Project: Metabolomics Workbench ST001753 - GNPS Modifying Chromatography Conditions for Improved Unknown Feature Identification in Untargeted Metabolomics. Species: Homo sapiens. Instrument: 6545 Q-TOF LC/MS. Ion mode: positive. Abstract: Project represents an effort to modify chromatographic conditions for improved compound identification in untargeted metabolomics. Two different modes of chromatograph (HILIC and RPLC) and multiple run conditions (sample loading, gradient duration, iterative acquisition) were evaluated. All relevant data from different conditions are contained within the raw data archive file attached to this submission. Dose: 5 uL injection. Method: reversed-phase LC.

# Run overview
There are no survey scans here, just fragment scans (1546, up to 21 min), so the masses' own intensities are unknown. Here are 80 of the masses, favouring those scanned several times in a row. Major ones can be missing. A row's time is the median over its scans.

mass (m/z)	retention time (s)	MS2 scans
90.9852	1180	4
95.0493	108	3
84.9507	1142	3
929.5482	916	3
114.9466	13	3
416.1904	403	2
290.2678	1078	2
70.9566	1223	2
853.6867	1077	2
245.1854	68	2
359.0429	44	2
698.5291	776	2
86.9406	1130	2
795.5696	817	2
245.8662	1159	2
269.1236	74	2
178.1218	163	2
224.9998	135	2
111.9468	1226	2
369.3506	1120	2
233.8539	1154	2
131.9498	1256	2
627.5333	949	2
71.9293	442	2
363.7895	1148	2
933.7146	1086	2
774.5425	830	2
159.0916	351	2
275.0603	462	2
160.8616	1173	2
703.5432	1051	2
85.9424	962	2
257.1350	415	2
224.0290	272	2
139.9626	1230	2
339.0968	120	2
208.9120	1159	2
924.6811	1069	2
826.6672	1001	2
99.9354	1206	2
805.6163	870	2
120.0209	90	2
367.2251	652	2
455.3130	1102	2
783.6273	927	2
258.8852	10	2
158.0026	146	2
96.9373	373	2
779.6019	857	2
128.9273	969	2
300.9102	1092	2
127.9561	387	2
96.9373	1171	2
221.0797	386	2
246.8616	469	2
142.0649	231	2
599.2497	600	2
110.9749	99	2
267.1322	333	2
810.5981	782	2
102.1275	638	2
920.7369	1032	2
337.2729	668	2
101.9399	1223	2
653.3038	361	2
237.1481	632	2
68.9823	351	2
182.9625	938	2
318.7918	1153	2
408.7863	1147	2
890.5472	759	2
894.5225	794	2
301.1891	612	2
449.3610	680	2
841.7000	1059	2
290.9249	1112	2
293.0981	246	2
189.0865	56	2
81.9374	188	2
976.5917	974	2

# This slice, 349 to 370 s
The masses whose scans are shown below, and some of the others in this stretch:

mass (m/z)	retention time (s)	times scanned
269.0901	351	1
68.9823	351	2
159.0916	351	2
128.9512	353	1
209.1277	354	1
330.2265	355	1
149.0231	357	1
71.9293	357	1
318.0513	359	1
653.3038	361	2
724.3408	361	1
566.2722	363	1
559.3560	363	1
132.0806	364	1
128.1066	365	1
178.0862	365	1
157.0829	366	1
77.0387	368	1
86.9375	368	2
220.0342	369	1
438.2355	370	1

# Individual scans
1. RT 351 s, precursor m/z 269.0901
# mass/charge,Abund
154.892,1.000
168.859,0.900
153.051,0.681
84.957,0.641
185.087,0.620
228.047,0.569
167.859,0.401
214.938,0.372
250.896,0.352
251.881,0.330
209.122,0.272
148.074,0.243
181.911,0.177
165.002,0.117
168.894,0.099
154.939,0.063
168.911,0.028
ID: Tentative composition C13H14N2NaO3+. Another ion of the same compound would help confirm this. Some main peaks are unassigned, so the spectrum may be mixed.

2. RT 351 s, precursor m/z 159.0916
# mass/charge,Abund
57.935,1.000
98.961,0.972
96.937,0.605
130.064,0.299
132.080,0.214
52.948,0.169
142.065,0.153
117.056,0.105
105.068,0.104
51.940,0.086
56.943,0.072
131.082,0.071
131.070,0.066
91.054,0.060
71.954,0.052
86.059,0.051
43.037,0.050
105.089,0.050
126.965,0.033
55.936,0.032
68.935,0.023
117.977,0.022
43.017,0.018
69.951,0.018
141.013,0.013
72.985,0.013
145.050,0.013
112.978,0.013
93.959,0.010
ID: Tentative composition C10H11N2+. This spectrum alone may not be enough to confirm it. Some main peaks are unassigned, so the spectrum may be mixed.

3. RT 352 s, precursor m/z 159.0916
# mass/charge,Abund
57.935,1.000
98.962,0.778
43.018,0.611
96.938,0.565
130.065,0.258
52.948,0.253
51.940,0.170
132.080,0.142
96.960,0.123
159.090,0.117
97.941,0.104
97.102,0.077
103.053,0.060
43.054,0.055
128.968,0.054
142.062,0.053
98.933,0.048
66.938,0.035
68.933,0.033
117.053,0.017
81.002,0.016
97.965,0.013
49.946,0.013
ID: Tentative composition C10H11N2+. This spectrum alone may not be enough to confirm it. Some main peaks are unassigned, so the spectrum may be mixed.

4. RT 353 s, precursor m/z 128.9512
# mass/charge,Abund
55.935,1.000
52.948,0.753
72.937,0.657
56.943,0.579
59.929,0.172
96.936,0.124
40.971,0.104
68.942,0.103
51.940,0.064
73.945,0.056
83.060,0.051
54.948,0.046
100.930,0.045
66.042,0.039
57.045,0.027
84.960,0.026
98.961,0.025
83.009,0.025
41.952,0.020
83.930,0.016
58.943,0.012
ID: Reads as inorganic or metal-containing ion. (p = 0.80)

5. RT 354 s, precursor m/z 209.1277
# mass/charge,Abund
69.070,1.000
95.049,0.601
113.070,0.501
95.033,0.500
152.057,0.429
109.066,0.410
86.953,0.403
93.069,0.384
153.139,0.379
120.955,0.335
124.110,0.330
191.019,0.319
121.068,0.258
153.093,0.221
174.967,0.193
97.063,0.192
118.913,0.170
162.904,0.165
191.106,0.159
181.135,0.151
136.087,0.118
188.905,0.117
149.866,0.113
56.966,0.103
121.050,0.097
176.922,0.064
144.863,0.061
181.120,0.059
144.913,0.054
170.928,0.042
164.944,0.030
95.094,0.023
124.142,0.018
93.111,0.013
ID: By mass alone: 153.139 C9H17N2+, 69.070 C5H9+. Formula candidates: C11H17N2O2+, score 0.20. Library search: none.

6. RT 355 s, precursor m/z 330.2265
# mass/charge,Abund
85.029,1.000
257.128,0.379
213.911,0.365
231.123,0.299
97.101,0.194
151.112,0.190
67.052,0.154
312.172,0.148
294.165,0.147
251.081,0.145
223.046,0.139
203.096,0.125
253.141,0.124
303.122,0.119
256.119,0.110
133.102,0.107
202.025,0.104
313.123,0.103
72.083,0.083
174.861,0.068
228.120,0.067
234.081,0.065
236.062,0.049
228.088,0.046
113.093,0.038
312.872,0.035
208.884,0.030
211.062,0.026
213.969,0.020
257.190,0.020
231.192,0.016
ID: Tentative composition C17H32NO5+.

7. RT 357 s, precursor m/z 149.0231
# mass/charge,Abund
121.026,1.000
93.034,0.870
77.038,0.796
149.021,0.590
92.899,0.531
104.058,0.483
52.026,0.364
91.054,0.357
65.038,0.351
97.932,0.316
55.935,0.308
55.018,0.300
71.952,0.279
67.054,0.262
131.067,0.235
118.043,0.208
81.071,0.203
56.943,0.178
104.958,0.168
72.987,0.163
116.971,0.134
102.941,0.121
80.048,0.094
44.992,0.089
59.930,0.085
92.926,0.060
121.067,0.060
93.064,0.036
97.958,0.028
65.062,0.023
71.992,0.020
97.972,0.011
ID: Ion formula C8H5O3+; adduct and structure open. Some main peaks are unassigned, so the spectrum may be mixed.

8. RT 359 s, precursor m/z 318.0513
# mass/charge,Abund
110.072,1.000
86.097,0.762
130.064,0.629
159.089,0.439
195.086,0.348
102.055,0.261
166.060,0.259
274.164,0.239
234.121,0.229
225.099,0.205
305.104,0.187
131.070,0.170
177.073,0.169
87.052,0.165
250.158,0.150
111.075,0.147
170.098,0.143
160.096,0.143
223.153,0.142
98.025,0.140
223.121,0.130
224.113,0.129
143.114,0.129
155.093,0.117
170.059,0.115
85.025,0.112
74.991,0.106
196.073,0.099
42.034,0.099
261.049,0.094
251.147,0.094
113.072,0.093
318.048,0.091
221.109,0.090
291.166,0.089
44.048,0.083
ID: Tentative composition C12H13N3NaO4S+. Another ion of the same compound would help confirm this.

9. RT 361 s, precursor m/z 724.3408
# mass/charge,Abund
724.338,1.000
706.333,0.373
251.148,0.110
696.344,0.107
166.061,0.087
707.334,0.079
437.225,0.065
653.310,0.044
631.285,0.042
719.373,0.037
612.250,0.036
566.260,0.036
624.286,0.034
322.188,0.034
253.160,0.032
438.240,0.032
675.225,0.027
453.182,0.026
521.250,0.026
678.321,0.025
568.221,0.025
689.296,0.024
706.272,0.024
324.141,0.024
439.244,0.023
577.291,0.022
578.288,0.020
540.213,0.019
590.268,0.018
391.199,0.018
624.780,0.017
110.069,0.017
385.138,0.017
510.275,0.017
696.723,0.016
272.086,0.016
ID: C41H49F3NO7+ fits the precursor's mass; [M+H]+ of C41H48F3NO7. Structure not assigned.
Peak formulas, by exact mass: m/z 724.338 precursor; m/z 706.333 C41H47F3NO6+; m/z 696.344 C40H49F3NO6+; m/z 678.321 C39H46F2NO7+; m/z 612.250 C34H37F3NO6+; m/z 540.213 C30H32F2NO6+; m/z 251.148 C11H23O6+; m/z 166.061 C9H10O3+•

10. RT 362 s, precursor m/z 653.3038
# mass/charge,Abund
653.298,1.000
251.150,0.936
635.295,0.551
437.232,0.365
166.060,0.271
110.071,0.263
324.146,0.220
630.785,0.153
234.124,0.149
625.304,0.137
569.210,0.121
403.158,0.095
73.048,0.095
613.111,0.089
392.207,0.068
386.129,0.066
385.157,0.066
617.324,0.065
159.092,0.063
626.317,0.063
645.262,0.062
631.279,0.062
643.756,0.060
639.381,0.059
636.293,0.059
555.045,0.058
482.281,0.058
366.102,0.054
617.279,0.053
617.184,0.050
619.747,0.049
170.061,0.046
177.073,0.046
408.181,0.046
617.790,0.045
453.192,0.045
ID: Likely formula C31H40N8O8 ([M+H]+, ion C31H41N8O8+). (p = 0.92).
Chance of each structure for C31H40N8O8 [M+H]+: CCC(C)C1NC(=O)C(Cc2cnc[nH]2)NC(=O)C(Cc2c[nH]c3ccccc23)NC(=O)C(CCC(=O)O)NC(=O)C(CO)NC1=O (in silico) 11%; CC(C)CC1NC(=O)C(Cc2cnc[nH]2)NC(=O)C(Cc2c[nH]c3ccccc23)NC(=O)C(CCC(=O)O)NC(=O)C(CO)NC1=O (in silico) 5%; none of these 84%
Peak formulas, by exact mass: m/z 653.298 precursor; m/z 625.304 C30H41N8O7+; m/z 617.279 C31H37N8O6+; m/z 569.210 C25H29N8O8+; m/z 453.192 C20H29N4O8+; m/z 386.129 C14H20N5O8+; m/z 366.102 C14H16N5O7+; m/z 251.150 C12H19N4O2+; m/z 166.060 C7H8N3O2+; m/z 110.071 C5H8N3+

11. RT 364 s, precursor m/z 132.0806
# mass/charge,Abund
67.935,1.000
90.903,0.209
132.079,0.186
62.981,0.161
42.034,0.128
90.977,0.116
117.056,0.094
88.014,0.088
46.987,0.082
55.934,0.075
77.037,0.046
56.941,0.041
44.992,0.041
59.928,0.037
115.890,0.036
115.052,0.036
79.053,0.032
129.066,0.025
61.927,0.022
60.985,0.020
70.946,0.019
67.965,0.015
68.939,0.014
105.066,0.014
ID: Tentative composition C9H10N+. Some main peaks are unassigned, so the spectrum may be mixed.

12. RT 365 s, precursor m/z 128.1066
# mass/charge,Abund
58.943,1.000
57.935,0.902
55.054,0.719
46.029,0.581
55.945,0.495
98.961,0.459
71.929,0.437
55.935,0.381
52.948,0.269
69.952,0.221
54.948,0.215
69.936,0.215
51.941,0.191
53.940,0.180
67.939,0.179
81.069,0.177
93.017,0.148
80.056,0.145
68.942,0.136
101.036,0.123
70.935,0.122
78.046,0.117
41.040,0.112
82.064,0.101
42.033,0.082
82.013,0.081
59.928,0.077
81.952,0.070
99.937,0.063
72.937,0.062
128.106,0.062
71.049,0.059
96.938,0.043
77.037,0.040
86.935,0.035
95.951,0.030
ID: Tentative composition C7H14NO+. Some main peaks are unassigned, so the spectrum may be mixed.

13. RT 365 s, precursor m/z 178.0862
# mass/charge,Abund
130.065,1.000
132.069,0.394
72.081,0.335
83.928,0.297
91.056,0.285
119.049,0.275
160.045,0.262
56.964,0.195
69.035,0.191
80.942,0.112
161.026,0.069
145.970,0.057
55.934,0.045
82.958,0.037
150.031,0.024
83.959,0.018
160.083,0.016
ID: Likely formula C10H11NO2 ([M+H]+, ion C10H12NO2+).

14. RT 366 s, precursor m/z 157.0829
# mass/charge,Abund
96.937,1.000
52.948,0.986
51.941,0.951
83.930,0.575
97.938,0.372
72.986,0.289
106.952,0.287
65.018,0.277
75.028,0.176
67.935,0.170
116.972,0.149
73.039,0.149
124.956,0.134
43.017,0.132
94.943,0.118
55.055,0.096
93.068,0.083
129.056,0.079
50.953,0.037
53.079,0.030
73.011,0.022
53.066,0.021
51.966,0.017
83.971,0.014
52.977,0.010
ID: Reads as inorganic or metal-containing ion. (p = 0.80)

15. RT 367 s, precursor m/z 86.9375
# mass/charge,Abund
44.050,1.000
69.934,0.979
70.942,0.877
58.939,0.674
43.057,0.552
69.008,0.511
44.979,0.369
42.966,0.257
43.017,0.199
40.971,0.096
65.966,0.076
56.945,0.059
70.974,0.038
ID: Formula: undetermined. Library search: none.

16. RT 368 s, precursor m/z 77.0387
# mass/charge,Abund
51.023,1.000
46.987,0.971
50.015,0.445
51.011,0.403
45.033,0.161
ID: Tentative composition C6H5+. Some main peaks are unassigned, so the spectrum may be mixed.

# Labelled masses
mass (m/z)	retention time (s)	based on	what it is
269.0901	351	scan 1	tentatively C13H14N2NaO3+ (the spectrum may be mixed)
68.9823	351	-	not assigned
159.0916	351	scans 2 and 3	tentatively C10H11N2+ (the spectrum may be mixed)
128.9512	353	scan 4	probably an inorganic or metal-containing ion
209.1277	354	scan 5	not assigned
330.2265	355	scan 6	tentatively C17H32NO5+
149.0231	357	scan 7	probably C8H5O3+ (the spectrum may be mixed)
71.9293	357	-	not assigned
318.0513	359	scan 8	tentatively C12H13N3NaO4S+
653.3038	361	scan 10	probably C31H40N8O8 [M+H]+
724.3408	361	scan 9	probably C41H48F3NO7 [M+H]+
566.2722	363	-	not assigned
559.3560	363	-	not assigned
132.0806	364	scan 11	tentatively C9H10N+ (the spectrum may be mixed)
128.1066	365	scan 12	tentatively C7H14NO+ (the spectrum may be mixed)
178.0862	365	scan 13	probably C10H11NO2 [M+H]+
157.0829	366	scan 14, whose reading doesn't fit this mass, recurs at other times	not assigned (perhaps background, or a peak's tail)
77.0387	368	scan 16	tentatively C6H5+ (the spectrum may be mixed)
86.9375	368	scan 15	not assigned
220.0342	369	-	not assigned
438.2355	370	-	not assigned